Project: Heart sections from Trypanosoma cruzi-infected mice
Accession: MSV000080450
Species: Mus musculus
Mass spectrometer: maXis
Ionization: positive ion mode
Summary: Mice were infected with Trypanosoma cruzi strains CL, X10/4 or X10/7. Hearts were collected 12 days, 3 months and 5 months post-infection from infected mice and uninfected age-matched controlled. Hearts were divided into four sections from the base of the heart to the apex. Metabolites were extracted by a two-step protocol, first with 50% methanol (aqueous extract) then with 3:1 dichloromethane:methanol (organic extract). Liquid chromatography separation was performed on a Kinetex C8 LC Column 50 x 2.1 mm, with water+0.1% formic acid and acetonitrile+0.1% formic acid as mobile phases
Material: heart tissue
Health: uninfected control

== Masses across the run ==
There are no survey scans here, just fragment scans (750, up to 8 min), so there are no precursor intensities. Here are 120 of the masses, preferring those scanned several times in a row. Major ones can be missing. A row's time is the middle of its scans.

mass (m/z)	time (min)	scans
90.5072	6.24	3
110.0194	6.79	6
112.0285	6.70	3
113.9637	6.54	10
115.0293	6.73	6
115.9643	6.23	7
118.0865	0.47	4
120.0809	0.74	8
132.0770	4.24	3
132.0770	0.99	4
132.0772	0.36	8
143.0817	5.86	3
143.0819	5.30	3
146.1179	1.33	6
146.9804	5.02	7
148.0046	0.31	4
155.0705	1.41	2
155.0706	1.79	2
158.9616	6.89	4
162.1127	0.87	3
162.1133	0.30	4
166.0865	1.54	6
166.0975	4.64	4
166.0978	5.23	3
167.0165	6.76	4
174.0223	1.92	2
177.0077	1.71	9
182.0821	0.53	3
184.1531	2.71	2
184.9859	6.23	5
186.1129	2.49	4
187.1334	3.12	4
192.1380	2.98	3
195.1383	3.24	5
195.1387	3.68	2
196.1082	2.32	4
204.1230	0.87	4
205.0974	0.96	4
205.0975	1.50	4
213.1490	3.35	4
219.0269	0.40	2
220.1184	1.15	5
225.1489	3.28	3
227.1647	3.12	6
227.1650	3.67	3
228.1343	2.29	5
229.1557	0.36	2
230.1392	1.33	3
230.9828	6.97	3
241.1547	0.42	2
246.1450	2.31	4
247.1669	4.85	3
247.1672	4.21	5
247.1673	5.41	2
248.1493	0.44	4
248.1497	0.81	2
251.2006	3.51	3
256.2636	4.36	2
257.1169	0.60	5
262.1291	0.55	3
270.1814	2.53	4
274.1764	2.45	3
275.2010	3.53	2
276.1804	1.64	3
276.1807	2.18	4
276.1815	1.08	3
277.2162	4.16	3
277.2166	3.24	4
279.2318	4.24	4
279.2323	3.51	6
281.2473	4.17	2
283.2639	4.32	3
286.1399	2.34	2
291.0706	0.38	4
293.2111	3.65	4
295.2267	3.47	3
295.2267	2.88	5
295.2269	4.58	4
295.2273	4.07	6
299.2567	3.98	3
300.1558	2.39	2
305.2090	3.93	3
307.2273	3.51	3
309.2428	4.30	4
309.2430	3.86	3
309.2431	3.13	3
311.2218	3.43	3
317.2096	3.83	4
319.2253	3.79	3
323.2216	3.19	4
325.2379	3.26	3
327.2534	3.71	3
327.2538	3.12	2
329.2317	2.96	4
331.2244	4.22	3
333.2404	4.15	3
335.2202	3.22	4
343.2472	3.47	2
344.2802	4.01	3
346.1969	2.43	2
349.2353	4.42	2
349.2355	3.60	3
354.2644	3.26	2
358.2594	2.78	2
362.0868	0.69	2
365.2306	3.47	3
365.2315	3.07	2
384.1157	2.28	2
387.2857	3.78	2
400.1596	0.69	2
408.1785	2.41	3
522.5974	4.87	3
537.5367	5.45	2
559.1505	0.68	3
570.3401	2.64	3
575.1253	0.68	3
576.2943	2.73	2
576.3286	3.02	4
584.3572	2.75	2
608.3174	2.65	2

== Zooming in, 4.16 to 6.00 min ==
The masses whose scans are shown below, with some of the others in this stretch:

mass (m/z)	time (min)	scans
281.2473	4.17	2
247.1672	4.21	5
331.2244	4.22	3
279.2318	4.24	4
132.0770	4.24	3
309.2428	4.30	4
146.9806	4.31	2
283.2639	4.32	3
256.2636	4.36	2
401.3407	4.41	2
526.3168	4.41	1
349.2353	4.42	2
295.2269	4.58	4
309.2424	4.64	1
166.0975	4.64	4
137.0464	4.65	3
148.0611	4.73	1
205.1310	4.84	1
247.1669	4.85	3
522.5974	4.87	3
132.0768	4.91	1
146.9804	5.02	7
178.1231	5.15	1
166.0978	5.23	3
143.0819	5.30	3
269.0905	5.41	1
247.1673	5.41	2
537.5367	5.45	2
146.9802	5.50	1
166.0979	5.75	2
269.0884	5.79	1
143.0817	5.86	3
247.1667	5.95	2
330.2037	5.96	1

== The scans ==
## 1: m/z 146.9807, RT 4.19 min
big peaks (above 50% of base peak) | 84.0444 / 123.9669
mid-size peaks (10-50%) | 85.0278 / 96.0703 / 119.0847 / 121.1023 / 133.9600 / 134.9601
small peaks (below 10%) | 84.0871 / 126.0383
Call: Reads as inorganic or metal-containing ion. This scan alone may not settle the call.

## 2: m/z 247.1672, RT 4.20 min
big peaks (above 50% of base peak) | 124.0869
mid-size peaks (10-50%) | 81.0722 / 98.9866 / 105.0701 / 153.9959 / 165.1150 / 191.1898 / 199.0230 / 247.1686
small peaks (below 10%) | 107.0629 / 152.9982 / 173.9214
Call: Ion formula probably C12H19N6+.
Peak formulas, by exact mass:
105.0701: C8H9+
124.0869: C6H10N3+
165.1150: C8H13N4+ loss of C4H6N2
247.1686: C12H19N6+ (precursor)

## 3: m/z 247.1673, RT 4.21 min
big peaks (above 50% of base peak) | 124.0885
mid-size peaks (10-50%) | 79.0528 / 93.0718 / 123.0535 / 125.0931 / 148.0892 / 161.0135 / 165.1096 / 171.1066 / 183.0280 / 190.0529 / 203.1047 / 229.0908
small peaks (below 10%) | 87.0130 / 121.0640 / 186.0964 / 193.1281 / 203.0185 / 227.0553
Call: Ion formula probably C12H19N6+. This scan alone may not settle the call.
Peak formulas, by exact mass:
79.0528: C6H7+
124.0885: C6H10N3+
203.1047: C9H11N6+ loss of C3H8

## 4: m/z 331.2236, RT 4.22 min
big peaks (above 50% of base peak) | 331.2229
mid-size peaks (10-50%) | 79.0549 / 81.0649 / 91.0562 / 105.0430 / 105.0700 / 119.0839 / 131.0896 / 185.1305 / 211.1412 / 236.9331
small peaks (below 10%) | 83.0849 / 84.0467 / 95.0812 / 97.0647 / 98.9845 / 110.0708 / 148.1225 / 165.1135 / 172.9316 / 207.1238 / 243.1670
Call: The ion is C19H32NaO3+. Another ion of the same compound would help confirm this.

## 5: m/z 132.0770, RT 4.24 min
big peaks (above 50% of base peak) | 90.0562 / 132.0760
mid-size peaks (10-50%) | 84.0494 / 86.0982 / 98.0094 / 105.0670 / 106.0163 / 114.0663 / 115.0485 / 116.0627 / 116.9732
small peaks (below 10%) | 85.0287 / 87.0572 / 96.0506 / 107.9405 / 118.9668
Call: The ion is C4H10N3O2+. This scan alone may not settle the call.

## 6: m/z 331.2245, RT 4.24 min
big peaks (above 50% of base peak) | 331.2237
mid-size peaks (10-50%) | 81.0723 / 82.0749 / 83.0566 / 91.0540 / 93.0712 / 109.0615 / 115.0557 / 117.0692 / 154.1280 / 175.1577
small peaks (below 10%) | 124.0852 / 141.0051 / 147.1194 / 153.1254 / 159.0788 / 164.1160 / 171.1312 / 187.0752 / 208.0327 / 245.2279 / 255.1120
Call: The ion is C19H32NaO3+. Another ion of the same compound would help confirm this.

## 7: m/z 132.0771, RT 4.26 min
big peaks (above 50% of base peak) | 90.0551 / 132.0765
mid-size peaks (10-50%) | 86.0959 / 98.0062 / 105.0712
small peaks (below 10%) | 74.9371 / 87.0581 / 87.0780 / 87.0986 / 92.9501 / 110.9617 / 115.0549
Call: [M+H]+ of C4H9N3O2; best candidate, uncertain: Creatine, CN(CC(=O)O)C(=N)N. Likely class: Carboxylic acids and derivatives. This scan alone may not settle the call.
Possible structures for C4H9N3O2 [M+H]+ (probability):
Creatine, CN(CC(=O)O)C(=N)N 0.62
2-carbamimidamidopropanoic acid, CC(NC(=N)N)C(=O)O 0.04
2-[[(E)-aminomethylideneamino]-methylamino]acetic acid, CN(CC(=O)O)N=CN 0.03
not listed 0.31
Peak formulas, by exact mass:
90.0551: C3H8NO2+ loss of CH2N2
132.0765: C4H10N3O2+ (precursor)

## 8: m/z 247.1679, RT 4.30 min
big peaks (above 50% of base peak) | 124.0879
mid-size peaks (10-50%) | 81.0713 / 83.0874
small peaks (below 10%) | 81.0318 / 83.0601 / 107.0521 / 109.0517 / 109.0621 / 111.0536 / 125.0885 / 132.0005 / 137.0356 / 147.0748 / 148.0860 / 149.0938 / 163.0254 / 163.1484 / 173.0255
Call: Ion formula probably C12H19N6+.
Peak formulas, by exact mass:
81.0713: C6H9+
83.0601: C4H7N2+
109.0517: C4H5N4+
124.0879: C6H10N3+
148.0860: C8H10N3+ loss of C4H9N3

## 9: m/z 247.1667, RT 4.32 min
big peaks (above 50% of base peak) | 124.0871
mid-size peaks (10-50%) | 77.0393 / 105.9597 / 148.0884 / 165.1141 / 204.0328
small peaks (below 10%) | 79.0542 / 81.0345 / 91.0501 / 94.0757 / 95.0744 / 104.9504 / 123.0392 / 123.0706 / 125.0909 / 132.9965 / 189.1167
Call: The ion is C12H19N6+. This scan alone may not settle the call.
Peak formulas, by exact mass:
77.0393: C6H5+
79.0542: C6H7+
124.0871: C6H10N3+
148.0884: C8H10N3+ loss of C4H9N3
165.1141: C8H13N4+ loss of C4H6N2

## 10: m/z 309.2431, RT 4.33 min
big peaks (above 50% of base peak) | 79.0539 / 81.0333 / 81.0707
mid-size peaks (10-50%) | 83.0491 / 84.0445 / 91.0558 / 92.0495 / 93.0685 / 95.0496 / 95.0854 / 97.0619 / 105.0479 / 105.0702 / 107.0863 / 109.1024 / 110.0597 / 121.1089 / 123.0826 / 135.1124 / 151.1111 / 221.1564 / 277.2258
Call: Ion formula probably C19H33O3+.
Peak formulas, by exact mass:
79.0539: C6H7+
81.0333: C5H5O+
81.0707: C6H9+
83.0491: C5H7O+
91.0558: C7H7+
93.0685: C7H9+
95.0496: C6H7O+
95.0854: C7H11+
105.0702: C8H9+
107.0863: C8H11+
109.1024: C8H13+
151.1111: C10H15O+

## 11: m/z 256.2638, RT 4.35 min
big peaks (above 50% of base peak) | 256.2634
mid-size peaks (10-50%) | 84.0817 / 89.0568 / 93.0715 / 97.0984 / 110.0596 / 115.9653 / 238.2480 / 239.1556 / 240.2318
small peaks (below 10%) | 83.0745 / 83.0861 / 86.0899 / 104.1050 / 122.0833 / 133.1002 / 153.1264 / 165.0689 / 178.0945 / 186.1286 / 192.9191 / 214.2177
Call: Ion formula probably C16H34NO+.

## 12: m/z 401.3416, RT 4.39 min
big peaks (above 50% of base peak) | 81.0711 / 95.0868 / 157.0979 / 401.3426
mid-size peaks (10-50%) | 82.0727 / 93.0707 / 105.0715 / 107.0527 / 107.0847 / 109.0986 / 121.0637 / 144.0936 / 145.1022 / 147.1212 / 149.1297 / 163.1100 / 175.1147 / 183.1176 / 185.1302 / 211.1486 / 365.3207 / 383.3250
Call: The ion is C27H45O2+.

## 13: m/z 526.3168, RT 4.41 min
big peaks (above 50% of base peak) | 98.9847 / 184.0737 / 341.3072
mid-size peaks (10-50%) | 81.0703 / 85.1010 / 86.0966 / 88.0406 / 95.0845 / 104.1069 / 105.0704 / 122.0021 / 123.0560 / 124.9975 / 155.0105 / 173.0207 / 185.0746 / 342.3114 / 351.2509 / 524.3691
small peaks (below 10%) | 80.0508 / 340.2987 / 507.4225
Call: Probably LPS 18:0, C24H48NO9P, as [M+H]+.
Peak formulas, by exact mass:
80.0508: C5H6N+
81.0703: C6H9+
85.1010: C6H13+
86.0966: C5H12N+
88.0406: C3H6NO2+
95.0845: C7H11+
98.9847: H4O4P+
104.1069: C5H14NO+
105.0704: C8H9+
155.0105: C3H8O5P+
173.0207: C3H10O6P+
184.0737: C5H15NO4P+
341.3072: C21H41O3+
351.2509: C21H35O4+

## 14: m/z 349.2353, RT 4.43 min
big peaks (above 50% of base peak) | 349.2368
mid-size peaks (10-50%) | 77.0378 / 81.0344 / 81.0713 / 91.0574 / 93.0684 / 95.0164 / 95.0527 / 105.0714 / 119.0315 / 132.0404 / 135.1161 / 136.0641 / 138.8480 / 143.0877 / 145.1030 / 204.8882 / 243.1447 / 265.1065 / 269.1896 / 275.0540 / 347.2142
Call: Ion formula probably C19H34NaO4+. Another ion of the same compound would help confirm this.

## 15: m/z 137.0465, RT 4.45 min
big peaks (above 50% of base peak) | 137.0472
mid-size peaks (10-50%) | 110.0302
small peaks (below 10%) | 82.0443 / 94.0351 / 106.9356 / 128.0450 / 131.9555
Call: Ion formula probably C5H5N4O+.

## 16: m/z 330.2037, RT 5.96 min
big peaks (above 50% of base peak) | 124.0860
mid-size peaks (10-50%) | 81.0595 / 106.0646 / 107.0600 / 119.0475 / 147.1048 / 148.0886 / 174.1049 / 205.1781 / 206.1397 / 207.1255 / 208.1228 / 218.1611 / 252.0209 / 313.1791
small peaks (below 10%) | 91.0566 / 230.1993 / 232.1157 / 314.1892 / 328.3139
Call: Neutral losses: NH3 to 313.1791. Candidate ion formulas, none certain: C15H28N3O5+ 0.44.

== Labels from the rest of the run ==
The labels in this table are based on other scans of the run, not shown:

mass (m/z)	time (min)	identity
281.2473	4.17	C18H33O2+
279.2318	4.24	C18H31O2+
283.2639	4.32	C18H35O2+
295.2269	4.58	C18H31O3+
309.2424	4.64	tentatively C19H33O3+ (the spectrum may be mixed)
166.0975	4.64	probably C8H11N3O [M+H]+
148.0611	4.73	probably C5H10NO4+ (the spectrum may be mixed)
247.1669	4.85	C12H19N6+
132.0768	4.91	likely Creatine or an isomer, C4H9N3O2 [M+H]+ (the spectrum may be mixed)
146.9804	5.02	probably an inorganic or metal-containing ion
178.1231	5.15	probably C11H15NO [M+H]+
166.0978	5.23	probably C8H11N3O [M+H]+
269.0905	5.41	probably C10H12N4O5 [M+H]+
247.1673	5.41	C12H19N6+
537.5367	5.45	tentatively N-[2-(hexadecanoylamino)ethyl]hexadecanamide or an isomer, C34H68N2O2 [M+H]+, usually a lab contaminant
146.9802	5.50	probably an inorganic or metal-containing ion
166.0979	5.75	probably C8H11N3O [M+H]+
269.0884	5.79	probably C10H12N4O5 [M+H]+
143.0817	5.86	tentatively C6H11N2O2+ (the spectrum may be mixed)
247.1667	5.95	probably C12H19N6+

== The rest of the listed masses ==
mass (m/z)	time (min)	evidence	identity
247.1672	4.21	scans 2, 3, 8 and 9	tentatively C12H19N6+
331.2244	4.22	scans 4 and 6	probably C19H32NaO3+
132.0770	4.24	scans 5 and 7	tentatively Creatine, C4H9N3O2 [M+H]+
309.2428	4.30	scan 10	tentatively C19H33O3+
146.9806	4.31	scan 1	probably an inorganic or metal-containing ion
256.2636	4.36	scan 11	tentatively C16H34NO+
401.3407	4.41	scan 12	probably C27H45O2+
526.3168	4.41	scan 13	likely LPS 18:0, C24H48NO9P [M+H]+
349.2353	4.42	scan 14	tentatively C19H34NaO4+
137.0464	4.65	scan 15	tentatively C5H5N4O+
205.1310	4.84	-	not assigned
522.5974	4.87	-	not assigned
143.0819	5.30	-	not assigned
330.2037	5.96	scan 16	not assigned